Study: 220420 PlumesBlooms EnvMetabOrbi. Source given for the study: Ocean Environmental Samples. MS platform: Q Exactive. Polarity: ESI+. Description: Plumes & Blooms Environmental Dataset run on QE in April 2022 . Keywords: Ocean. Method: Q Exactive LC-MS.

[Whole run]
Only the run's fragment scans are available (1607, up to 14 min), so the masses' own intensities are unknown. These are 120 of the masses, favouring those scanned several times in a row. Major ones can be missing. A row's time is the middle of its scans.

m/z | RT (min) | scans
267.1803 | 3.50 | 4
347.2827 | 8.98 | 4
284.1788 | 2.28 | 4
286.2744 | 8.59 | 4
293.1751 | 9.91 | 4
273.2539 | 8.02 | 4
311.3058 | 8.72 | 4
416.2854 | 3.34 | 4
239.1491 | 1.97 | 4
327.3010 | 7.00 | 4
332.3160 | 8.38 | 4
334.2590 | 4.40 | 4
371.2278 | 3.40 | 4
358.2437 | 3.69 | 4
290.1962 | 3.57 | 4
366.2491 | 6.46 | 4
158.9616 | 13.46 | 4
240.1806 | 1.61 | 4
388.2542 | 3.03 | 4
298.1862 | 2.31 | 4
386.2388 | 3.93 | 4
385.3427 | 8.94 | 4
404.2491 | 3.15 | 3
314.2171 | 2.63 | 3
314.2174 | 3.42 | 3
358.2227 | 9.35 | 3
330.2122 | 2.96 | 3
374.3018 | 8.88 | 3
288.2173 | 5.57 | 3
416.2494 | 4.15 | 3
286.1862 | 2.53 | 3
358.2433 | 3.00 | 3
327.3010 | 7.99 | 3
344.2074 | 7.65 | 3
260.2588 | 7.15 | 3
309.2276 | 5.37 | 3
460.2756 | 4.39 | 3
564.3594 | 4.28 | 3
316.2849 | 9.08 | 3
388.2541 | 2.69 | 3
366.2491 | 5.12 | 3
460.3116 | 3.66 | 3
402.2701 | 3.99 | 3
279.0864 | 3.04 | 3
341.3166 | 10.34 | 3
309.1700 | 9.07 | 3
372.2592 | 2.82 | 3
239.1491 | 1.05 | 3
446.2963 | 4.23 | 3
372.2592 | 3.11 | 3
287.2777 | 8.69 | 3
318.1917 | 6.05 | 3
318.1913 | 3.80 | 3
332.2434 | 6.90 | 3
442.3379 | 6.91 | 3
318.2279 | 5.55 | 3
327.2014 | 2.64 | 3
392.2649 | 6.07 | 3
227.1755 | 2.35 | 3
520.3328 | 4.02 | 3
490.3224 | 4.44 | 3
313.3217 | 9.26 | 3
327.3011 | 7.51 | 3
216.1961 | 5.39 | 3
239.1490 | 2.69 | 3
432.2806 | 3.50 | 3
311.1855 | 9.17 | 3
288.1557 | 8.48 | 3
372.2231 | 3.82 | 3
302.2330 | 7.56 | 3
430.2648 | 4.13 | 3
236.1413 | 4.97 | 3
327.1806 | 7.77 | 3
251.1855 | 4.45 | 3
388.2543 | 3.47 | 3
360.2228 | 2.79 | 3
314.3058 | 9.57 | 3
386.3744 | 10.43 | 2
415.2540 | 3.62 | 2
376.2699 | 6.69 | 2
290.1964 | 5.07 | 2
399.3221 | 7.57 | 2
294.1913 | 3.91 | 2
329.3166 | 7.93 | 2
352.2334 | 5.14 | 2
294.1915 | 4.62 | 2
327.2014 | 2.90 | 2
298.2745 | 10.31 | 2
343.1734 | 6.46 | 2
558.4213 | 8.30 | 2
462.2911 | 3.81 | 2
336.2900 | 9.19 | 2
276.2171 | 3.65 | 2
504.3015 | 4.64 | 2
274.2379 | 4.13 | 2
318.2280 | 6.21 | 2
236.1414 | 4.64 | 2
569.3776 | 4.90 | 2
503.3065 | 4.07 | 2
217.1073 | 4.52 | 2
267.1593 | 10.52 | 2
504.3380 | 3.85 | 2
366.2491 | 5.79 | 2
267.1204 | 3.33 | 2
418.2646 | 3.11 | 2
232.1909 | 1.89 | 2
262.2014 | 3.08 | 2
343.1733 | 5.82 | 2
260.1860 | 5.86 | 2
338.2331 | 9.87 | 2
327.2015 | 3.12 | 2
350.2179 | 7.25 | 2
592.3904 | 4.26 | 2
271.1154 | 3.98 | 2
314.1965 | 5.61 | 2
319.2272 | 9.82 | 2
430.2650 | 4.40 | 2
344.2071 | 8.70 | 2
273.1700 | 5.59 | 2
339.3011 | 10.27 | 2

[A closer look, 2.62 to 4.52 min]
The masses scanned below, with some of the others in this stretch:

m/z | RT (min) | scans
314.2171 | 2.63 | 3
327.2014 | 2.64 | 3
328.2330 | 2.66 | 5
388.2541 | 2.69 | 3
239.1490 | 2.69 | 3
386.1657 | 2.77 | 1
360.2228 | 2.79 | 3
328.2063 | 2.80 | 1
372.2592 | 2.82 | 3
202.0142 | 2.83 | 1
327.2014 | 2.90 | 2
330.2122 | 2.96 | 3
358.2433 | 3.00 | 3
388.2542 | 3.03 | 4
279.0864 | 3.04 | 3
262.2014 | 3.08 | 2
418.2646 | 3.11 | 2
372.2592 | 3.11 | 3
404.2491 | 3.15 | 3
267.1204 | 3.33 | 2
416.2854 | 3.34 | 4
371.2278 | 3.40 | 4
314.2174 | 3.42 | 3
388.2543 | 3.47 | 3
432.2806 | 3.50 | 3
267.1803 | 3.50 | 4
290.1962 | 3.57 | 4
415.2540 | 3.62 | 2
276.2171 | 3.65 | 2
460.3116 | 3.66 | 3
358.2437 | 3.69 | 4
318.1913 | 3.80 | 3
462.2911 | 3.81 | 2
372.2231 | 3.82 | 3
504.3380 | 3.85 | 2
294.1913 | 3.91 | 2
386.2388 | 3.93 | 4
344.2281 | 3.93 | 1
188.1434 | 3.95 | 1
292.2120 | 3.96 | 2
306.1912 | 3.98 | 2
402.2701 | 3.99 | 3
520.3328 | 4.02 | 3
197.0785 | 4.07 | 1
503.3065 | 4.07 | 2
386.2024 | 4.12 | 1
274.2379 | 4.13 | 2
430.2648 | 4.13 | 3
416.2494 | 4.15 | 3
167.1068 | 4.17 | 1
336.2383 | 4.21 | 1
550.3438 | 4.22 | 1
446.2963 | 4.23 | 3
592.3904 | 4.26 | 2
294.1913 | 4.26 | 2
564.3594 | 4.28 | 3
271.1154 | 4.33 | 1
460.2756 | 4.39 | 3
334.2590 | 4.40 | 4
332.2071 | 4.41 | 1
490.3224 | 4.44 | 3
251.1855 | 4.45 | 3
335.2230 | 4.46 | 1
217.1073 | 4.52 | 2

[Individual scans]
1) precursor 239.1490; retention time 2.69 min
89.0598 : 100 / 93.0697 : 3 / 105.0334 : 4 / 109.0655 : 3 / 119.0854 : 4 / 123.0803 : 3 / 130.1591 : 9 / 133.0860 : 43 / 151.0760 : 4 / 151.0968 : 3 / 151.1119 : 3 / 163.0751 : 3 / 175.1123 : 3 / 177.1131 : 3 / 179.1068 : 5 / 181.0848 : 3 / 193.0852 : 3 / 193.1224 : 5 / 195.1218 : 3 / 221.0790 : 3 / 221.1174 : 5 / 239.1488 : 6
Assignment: Likely pentaethylene glycol, OCCOCCOCCOCCOCCO (C10H22O6, [M+H]+). Estimated probability 0.86. Likely class: Organooxygen compounds.
Ranked candidates for C10H22O6 [M+H]+:
- 86% pentaethylene glycol, OCCOCCOCCOCCOCCO
- 14% not listed
Annotated peaks:
- 89.0598 C4H9O2+ (*CCOCCO)
- 133.0860 C6H13O3+ (*CCOCCOCCO)
- 151.0760 C9H11O2+
- 239.1488 C10H23O6+ (precursor)

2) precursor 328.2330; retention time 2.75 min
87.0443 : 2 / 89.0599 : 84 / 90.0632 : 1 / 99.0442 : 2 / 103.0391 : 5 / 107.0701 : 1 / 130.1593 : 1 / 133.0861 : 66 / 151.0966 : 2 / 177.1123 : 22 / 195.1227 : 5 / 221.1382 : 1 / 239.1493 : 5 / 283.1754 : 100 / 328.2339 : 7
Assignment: Likely formula C14H30O7 ([M+NH4]+, ion C14H34NO7+). Estimated probability 0.90. Likely class: Organooxygen compounds.
Ranked candidates for C14H30O7 [M+NH4]+:
- 58% CCOCCOCCOCCOCCOCCOCCO
- 42% not listed
Annotated peaks:
- 89.0599 C4H9O2+
- 103.0391 C4H7O3+
- 133.0861 C6H13O3+
- 177.1123 C8H17O4+
- 195.1227 C8H19O5+
- 239.1493 C10H23O6+
- 283.1754 C12H27O7+
- 328.2339 C14H34NO7+ (precursor)

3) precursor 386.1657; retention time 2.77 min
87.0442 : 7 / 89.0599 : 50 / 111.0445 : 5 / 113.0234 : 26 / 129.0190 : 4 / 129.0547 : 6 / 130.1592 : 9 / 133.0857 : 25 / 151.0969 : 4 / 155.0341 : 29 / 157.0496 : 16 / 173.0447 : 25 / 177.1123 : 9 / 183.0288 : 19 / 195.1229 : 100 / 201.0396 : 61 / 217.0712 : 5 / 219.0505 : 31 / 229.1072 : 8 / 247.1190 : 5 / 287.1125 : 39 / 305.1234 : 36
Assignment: Ion formula probably C14H28NO11+. Estimated probability 0.68.
Ranked candidates for C14H24O11 [M+NH4]+:
- 17% O=C(O)CCC(O)(C(=O)O)C(=O)OCCOCCOCCOCCO
- 83% not listed
Annotated peaks:
- 87.0442 C4H7O2+
- 89.0599 C4H9O2+
- 111.0445 C6H7O2+
- 113.0234 C5H5O3+
- 129.0190 C5H5O4+
- 129.0547 C6H9O3+
- 130.1592 C8H20N+
- 133.0857 C6H13O3+
- 151.0969 C6H15O4+
- 155.0341 C7H7O4+
- 157.0496 C7H9O4+
- 173.0447 C7H9O5+
- 177.1123 C8H17O4+
- 183.0288 C8H7O5+
- 195.1229 C8H19O5+
- 201.0396 C8H9O6+
- 229.1072 C11H17O5+
- 287.1125 C13H19O7+
- 305.1234 C13H21O8+

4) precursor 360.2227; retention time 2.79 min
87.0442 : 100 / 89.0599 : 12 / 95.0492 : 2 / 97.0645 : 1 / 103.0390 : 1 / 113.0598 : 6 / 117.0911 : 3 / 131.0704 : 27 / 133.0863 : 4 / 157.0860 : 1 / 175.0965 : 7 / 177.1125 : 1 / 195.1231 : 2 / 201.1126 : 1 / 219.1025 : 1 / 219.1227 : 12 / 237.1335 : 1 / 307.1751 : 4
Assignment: Ion formula probably C14H34NO9+. This ion alone may not settle the call. Estimated probability 0.87.
Annotated peaks:
- 87.0442 C4H7O2+
- 89.0599 C4H9O2+
- 113.0598 C6H9O2+
- 131.0704 C6H11O3+
- 133.0863 C6H13O3+
- 175.0965 C8H15O4+
- 307.1751 C14H27O7+

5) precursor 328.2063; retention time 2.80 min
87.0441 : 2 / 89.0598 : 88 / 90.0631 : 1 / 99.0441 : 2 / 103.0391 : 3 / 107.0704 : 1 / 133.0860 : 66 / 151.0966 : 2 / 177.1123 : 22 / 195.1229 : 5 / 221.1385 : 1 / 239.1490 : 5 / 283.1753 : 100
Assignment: Tentatively heptaethylene glycol, OCCOCCOCCOCCOCCOCCOCCO (C14H30O8, [M+H]+). The selected precursor is its M+1 isotope peak. Estimated probability 0.54.

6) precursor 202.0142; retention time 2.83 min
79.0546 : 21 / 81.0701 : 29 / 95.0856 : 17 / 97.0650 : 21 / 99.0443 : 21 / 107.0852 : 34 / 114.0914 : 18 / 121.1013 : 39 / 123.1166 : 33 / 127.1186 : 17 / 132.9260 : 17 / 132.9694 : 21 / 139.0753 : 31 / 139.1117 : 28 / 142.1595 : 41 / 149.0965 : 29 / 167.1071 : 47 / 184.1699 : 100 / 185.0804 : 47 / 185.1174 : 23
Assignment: Formula: undetermined. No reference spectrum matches.

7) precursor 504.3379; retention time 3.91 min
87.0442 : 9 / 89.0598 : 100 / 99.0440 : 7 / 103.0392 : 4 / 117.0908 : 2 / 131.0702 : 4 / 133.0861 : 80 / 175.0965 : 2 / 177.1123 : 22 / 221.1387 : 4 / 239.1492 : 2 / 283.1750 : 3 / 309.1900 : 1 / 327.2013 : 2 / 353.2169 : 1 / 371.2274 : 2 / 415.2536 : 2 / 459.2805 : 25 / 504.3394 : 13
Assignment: [M+NH4]+ of C22H46O11; a weak lead is OCCOCCOCCOCCOCCCCOCCOCCOCCOCCOCCO or something close to it. Estimated probability 0.52. Likely class: Organooxygen compounds.
Annotated peaks:
- 87.0442 C4H7O2+
- 89.0598 C4H9O2+
- 99.0440 C5H7O2+
- 103.0392 C4H7O3+
- 133.0861 C6H13O3+
- 177.1123 C8H17O4+
- 221.1387 C10H21O5+
- 459.2805 C20H43O11+
- 504.3394 C22H50NO11+ (precursor)

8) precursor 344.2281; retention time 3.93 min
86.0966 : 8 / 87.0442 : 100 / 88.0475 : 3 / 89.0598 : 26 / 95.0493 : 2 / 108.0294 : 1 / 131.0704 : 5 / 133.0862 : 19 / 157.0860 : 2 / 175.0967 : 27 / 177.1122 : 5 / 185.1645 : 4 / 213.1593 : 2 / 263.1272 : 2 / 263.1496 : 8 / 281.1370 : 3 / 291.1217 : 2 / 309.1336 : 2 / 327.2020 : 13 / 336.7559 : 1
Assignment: Likely heptaethylene glycol, OCCOCCOCCOCCOCCOCCOCCO (C14H30O8, [M+NH4]+). Estimated probability 0.85. Likely class: Organooxygen compounds.
Ranked candidates for C14H30O8 [M+NH4]+:
- 85% heptaethylene glycol, OCCOCCOCCOCCOCCOCCOCCO
- 15% not listed
Annotated peaks:
- 87.0442 C4H7O2+
- 89.0598 C4H9O2+ (*CCOCCO)
- 131.0704 C6H11O3+
- 133.0862 C6H13O3+ (*CCOCCOCCO)
- 175.0967 C8H15O4+
- 177.1122 C8H17O4+ (*CCOCCOCCOCCO)
- 263.1496 C12H23O6+
- 327.2020 C14H31O8+

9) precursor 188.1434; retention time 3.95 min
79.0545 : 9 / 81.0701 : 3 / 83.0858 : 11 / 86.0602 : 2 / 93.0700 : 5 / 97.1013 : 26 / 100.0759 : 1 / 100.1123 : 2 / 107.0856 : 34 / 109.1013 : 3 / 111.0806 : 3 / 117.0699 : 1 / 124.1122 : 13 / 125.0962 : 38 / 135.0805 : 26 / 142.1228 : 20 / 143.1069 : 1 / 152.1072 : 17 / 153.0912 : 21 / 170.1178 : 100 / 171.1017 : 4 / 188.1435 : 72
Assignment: Ion formula probably C13H18N+. This scan alone may not settle the call. Some main peaks are unassigned, so the spectrum may be mixed.

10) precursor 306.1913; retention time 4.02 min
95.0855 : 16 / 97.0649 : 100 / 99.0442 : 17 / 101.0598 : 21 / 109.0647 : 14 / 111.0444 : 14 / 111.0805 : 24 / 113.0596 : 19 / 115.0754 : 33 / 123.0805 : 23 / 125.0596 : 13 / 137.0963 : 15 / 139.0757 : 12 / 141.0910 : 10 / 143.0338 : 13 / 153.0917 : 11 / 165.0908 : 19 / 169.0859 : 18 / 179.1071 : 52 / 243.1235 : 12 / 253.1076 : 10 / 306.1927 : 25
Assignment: Ion formula probably C14H28NO6+. Estimated probability 0.67.
Annotated peaks:
- 95.0855 C7H11+
- 97.0649 C6H9O+
- 99.0442 C5H7O2+
- 101.0598 C5H9O2+
- 109.0647 C7H9O+
- 111.0444 C6H7O2+
- 111.0805 C7H11O+
- 113.0596 C6H9O2+
- 115.0754 C6H11O2+
- 123.0805 C8H11O+
- 125.0596 C7H9O2+
- 137.0963 C9H13O+
- 139.0757 C8H11O2+
- 141.0910 C8H13O2+
- 143.0338 C6H7O4+
- 153.0917 C9H13O2+
- 165.0908 C10H13O2+
- 179.1071 C11H15O2+
- 243.1235 C12H19O5+
- 306.1927 C14H28NO6+ (precursor)

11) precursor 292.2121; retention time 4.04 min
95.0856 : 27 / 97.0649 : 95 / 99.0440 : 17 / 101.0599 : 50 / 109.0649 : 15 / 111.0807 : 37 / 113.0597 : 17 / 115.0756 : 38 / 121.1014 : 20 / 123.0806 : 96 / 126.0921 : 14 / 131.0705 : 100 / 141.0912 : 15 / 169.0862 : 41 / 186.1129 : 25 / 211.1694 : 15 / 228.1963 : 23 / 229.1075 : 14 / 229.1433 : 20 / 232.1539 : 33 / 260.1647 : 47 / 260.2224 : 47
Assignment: Ion formula probably C14H30NO5+. Estimated probability 0.65.
Annotated peaks:
- 95.0856 C7H11+
- 97.0649 C6H9O+
- 99.0440 C5H7O2+
- 101.0599 C5H9O2+
- 109.0649 C7H9O+
- 111.0807 C7H11O+
- 113.0597 C6H9O2+
- 115.0756 C6H11O2+
- 121.1014 C9H13+
- 123.0806 C8H11O+
- 131.0705 C6H11O3+
- 141.0912 C8H13O2+
- 211.1694 C13H23O2+
- 228.1963 C13H26NO2+
- 229.1433 C12H21O4+
- 232.1539 C11H22NO4+

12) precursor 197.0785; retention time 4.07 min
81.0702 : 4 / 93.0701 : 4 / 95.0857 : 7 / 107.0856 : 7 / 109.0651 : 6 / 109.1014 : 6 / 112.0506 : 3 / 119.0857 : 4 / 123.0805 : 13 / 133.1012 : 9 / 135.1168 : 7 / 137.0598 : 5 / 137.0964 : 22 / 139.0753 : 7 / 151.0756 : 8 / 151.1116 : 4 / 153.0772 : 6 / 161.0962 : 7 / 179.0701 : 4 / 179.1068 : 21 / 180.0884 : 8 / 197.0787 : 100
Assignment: Likely formula C8H14O4 ([M+Na]+, ion C8H14NaO4+).

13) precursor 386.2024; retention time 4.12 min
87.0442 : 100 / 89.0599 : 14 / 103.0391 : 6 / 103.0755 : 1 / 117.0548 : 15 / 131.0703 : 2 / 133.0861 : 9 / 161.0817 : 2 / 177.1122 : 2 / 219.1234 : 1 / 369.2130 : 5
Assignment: Probably not a sample metabolite as such: magnesium adduct ion, MgC17H32NO7+. Estimated probability 0.61.

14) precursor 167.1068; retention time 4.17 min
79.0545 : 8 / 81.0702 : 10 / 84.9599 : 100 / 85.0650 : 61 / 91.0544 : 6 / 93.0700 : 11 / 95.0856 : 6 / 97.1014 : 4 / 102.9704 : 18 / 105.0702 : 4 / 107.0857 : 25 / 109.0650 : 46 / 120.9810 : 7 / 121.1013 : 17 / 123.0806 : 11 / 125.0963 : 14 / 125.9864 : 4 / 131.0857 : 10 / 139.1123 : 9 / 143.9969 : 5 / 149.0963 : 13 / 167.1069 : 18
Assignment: Likely formula C10H14O2 ([M+H]+, ion C10H15O2+). Estimated probability 0.84.
Annotated peaks:
- 79.0545 C6H7+
- 81.0702 C6H9+
- 85.0650 C5H9O+
- 91.0544 C7H7+
- 93.0700 C7H9+
- 95.0856 C7H11+
- 107.0857 C8H11+
- 109.0650 C7H9O+
- 121.1013 C9H13+
- 123.0806 C8H11O+
- 125.0963 C8H13O+
- 131.0857 C10H11+
- 139.1123 C9H15O+
- 149.0963 C10H13O+
- 167.1069 C10H15O2+ (precursor)

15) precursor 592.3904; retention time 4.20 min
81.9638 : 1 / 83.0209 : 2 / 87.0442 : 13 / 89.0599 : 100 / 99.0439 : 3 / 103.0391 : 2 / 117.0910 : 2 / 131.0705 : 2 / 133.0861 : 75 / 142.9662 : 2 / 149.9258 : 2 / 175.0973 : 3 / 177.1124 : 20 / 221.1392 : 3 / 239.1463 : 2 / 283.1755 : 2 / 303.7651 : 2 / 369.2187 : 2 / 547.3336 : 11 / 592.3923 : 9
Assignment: [M+NH4]+ of C26H54O13; a weak lead is OCCOCCOCCOCCOCCOCCCCOCCOCCOCCOCCOCCOCCO or something close to it. Estimated probability 0.50. Likely class: Organooxygen compounds.
Annotated peaks:
- 87.0442 C4H7O2+
- 89.0599 C4H9O2+
- 133.0861 C6H13O3+
- 177.1124 C8H17O4+
- 547.3336 C24H51O13+
- 592.3923 C26H58NO13+ (precursor)

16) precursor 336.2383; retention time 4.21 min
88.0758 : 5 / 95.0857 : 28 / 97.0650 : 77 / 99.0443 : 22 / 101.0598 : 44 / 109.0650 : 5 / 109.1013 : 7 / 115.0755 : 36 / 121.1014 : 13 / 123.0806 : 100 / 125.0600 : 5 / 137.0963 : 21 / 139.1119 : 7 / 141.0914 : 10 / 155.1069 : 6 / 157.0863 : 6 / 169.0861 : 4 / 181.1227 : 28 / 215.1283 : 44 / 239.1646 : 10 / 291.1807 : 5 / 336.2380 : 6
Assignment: Likely formula C16H30O6 ([M+NH4]+, ion C16H34NO6+). Estimated probability 0.85.
Annotated peaks:
- 95.0857 C7H11+
- 97.0650 C6H9O+
- 99.0443 C5H7O2+
- 101.0598 C5H9O2+
- 109.0650 C7H9O+
- 109.1013 C8H13+
- 115.0755 C6H11O2+
- 121.1014 C9H13+
- 123.0806 C8H11O+
- 125.0600 C7H9O2+
- 137.0963 C9H13O+
- 139.1119 C9H15O+
- 141.0914 C8H13O2+
- 155.1069 C9H15O2+
- 157.0863 C8H13O3+
- 169.0861 C9H13O3+
- 181.1227 C11H17O2+
- 239.1646 C14H23O3+
- 291.1807 C14H27O6+
- 336.2380 C16H34NO6+ (precursor)

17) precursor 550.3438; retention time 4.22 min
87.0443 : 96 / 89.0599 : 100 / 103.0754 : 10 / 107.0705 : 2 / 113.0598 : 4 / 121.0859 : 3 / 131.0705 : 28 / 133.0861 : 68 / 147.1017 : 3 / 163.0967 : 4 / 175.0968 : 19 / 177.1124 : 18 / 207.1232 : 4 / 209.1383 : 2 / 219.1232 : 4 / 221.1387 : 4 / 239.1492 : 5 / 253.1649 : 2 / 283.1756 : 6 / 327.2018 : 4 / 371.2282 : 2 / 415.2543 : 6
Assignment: Likely formula C23H48O13 ([M+NH4]+, ion C23H52NO13+). Estimated probability 0.88.
Annotated peaks:
- 87.0443 C4H7O2+
- 89.0599 C4H9O2+
- 103.0754 C5H11O2+
- 131.0705 C6H11O3+
- 133.0861 C6H13O3+
- 163.0967 C7H15O4+
- 175.0968 C8H15O4+
- 177.1124 C8H17O4+
- 219.1232 C10H19O5+
- 239.1492 C10H23O6+
- 283.1756 C12H27O7+
- 327.2018 C14H31O8+
- 415.2543 C18H39O10+

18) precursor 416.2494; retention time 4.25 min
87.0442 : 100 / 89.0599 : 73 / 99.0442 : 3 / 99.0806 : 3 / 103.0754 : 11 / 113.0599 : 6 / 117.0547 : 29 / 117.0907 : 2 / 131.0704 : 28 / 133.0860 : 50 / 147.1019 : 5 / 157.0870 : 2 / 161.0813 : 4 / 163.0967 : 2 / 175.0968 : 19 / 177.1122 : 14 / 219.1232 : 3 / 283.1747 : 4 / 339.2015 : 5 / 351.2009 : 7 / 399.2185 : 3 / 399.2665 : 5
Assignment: Likely formula C17H34O10 ([M+NH4]+, ion C17H38NO10+). Estimated probability 0.73.
Ranked candidates for C17H34O10 [M+NH4]+:
- 13% O=C(O)CCOCCOCCOCCOCCOCCOCCOCCO
- 4% COC(=O)COCCOCCOCCOCCOCCOCCOCCO
- 83% not listed
Annotated peaks:
- 87.0442 C4H7O2+
- 89.0599 C4H9O2+
- 103.0754 C5H11O2+
- 113.0599 C6H9O2+
- 117.0547 C5H9O3+
- 131.0704 C6H11O3+
- 133.0860 C6H13O3+
- 147.1019 C7H15O3+
- 175.0968 C8H15O4+
- 177.1122 C8H17O4+
- 283.1747 C12H27O7+
- 339.2015 C15H31O8+
- 351.2009 C16H31O8+

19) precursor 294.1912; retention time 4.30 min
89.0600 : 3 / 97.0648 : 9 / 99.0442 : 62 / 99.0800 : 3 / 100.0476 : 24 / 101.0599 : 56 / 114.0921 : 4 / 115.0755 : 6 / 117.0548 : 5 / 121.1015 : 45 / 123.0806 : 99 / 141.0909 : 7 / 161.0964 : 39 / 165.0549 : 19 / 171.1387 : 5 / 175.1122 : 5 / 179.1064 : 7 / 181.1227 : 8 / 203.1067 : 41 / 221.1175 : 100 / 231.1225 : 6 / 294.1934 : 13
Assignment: Fragments with one fitting formula: 117.0548 C5H9O3+, 115.0755 C6H11O2+, 101.0599 C5H9O2+. Formula candidates: C13H28NO6+, score 0.40. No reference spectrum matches.

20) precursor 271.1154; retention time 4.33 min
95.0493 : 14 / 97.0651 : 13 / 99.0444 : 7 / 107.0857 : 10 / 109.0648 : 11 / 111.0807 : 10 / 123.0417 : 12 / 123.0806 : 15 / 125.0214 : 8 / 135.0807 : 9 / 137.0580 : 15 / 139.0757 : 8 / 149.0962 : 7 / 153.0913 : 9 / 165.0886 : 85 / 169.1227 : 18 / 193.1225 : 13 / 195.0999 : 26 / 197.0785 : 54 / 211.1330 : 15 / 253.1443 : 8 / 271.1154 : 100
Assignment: Ion formula probably C11H20NaO6+. Estimated probability 0.51.
Annotated peaks:
- 95.0493 C6H7O+
- 97.0651 C6H9O+
- 99.0444 C5H7O2+
- 107.0857 C8H11+
- 109.0648 C7H9O+
- 111.0807 C7H11O+
- 123.0417 C5H8NaO2+
- 123.0806 C8H11O+
- 125.0214 C4H6NaO3+
- 135.0807 C9H11O+
- 137.0580 C6H10NaO2+
- 139.0757 C8H11O2+
- 149.0962 C10H13O+
- 153.0913 C9H13O2+
- 165.0886 C8H14NaO2+
- 169.1227 C10H17O2+
- 195.0999 C9H16NaO3+
- 197.0785 C8H14NaO4+
- 271.1154 C11H20NaO6+ (precursor)

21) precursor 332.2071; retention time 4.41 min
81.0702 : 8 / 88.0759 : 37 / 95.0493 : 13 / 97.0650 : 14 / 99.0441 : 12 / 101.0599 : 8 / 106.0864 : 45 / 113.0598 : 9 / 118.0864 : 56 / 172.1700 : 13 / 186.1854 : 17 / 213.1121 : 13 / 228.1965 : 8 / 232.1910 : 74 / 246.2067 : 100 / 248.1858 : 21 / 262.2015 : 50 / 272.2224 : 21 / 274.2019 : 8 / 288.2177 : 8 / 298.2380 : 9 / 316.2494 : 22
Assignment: Ion formula probably C16H30NO6+. Estimated probability 0.74.
Annotated peaks:
- 81.0702 C6H9+
- 95.0493 C6H7O+
- 97.0650 C6H9O+
- 99.0441 C5H7O2+
- 101.0599 C5H9O2+
- 113.0598 C6H9O2+
- 172.1700 C10H22NO+
- 186.1854 C11H24NO+
- 213.1121 C11H17O4+
- 228.1965 C13H26NO2+
- 232.1910 C12H26NO3+
- 246.2067 C13H28NO3+
- 248.1858 C12H26NO4+
- 262.2015 C13H28NO4+
- 274.2019 C14H28NO4+
- 288.2177 C15H30NO4+

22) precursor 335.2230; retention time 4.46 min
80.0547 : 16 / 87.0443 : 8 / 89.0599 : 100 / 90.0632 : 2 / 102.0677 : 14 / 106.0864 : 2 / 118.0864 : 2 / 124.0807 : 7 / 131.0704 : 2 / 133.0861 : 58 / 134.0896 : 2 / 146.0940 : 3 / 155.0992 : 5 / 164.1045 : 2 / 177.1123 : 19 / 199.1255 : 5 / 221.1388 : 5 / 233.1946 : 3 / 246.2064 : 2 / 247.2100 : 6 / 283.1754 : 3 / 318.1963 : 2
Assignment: Likely formula C20H30O4 ([M+H]+, ion C20H31O4+). Estimated probability 0.78.
Ranked candidates for C20H30O4 [M+H]+:
- 28% Prostaglandin J2, CCCCCC(O)C=CC1C(=O)C=CC1CC=CCCCC(=O)O
- 72% not listed
Annotated peaks:
- 87.0443 C4H7O2+

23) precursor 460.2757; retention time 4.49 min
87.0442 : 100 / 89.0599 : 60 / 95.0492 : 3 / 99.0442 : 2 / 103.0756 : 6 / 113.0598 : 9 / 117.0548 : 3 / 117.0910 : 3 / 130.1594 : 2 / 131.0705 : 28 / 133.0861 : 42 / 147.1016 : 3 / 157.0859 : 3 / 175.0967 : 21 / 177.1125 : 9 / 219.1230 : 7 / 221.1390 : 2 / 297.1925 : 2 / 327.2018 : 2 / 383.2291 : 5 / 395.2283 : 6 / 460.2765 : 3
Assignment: Likely formula C19H38O11 ([M+NH4]+, ion C19H42NO11+). Estimated probability 0.74.
Ranked candidates for C19H38O11 [M+NH4]+:
- 33% O=C(O)CCOCCOCCOCCOCCOCCOCCOCCOCCO
- 8% COC(=O)COCCOCCOCCOCCOCCOCCOCCOCCO
- 59% not listed
Annotated peaks:
- 87.0442 C4H7O2+
- 89.0599 C4H9O2+
- 103.0756 C5H11O2+
- 113.0598 C6H9O2+
- 131.0705 C6H11O3+
- 133.0861 C6H13O3+
- 175.0967 C8H15O4+
- 177.1125 C8H17O4+
- 219.1230 C10H19O5+
- 383.2291 C17H35O9+
- 395.2283 C18H35O9+
- 460.2765 C19H42NO11+ (precursor)

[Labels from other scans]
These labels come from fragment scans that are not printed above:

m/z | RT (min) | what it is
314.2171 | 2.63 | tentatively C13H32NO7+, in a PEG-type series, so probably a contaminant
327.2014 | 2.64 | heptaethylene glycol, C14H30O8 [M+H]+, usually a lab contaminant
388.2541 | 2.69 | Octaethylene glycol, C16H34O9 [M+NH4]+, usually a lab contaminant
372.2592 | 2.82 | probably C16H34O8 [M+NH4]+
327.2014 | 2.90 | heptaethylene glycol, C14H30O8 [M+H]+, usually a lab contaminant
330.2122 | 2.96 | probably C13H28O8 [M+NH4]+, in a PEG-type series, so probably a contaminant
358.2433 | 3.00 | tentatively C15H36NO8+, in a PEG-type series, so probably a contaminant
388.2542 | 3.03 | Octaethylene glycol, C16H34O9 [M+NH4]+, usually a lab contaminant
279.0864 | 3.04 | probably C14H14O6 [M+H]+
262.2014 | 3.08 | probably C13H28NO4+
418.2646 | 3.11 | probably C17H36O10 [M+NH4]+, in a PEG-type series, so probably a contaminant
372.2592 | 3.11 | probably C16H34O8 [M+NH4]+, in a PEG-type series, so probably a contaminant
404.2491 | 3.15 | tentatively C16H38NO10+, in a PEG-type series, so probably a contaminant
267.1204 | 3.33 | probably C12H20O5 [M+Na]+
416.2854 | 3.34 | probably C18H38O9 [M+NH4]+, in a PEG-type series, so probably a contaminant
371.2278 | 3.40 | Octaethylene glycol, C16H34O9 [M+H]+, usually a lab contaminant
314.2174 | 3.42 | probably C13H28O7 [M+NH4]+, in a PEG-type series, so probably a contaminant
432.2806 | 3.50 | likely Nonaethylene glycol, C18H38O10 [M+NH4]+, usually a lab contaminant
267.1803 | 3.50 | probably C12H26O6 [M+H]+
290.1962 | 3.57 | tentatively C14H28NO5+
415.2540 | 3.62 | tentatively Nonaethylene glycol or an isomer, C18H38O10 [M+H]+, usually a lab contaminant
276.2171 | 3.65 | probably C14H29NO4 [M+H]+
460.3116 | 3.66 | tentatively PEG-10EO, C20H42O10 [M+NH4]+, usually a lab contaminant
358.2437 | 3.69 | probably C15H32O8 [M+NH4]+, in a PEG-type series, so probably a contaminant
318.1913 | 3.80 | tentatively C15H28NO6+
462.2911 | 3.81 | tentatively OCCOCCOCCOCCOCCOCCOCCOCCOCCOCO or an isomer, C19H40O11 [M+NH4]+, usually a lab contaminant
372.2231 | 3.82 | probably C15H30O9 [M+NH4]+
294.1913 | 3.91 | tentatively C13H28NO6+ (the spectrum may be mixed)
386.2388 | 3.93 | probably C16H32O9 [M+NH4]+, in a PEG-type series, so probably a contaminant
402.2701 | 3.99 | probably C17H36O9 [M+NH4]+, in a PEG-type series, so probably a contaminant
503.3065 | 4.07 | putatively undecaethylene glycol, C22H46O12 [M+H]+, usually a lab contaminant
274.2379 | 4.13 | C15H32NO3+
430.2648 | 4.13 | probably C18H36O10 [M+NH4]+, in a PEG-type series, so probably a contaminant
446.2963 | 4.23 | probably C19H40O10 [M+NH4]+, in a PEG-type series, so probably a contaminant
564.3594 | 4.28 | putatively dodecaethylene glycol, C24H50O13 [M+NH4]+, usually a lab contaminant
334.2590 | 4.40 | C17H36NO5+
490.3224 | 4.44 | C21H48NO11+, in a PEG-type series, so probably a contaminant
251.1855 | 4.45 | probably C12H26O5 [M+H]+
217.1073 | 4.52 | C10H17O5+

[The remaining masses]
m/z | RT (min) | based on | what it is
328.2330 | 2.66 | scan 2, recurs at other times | probably C14H30O7 [M+NH4]+ (perhaps background, or a peak's tail)
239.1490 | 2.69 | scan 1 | likely pentaethylene glycol, C10H22O6 [M+H]+, usually a lab contaminant
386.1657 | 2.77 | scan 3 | tentatively C14H28NO11+
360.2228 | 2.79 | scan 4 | tentatively C14H34NO9+, in a PEG-type series, so probably a contaminant
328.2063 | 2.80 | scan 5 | perhaps an isotope peak of C14H31O8+
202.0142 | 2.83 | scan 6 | unlabelled
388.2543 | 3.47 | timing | probably [M+NH4]+ of the molecule that gives 371.2278 (Octaethylene glycol), usually a lab contaminant
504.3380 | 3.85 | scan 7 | tentatively OCCOCCOCCOCCOCCCCOCCOCCOCCOCCOCCO or an isomer, C22H46O11 [M+NH4]+, usually a lab contaminant
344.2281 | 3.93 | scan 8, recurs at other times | likely heptaethylene glycol, C14H30O8 [M+NH4]+, usually a lab contaminant (perhaps background, or a peak's tail)
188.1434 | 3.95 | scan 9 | tentatively C13H18N+ (the spectrum may be mixed)
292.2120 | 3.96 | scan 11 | tentatively C14H30NO5+
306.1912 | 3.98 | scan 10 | tentatively C14H28NO6+
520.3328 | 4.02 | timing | probably [M+NH4]+ of the molecule that gives 503.3065 (putatively undecaethylene glycol), usually a lab contaminant
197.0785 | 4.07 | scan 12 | probably C8H14O4 [M+Na]+
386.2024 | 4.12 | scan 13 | probably a magnesium adduct ion
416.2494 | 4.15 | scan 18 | probably C17H34O10 [M+NH4]+
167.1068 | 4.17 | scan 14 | probably C10H14O2 [M+H]+
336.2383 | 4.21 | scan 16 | probably C16H30O6 [M+NH4]+
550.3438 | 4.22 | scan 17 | probably C23H48O13 [M+NH4]+, in a PEG-type series, so probably a contaminant
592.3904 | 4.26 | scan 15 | tentatively OCCOCCOCCOCCOCCOCCCCOCCOCCOCCOCCOCCOCCO or an isomer, C26H54O13 [M+NH4]+, usually a lab contaminant
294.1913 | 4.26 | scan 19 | unlabelled
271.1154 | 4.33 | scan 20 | tentatively C11H20NaO6+
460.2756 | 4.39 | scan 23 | probably C19H38O11 [M+NH4]+
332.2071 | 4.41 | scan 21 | tentatively C16H30NO6+
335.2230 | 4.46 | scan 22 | probably C20H30O4 [M+H]+

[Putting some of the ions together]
- At 3.40 min, 2 masses probably come from one molecule, Octaethylene glycol (C16H34O9), usually a lab contaminant: 371.2278 [M+H]+ and 388.2543 [M+NH4]+.
- At 4.07 min, 2 masses probably come from one molecule, putatively undecaethylene glycol (C22H46O12), usually a lab contaminant: 503.3065 [M+H]+ and 520.3328 [M+NH4]+.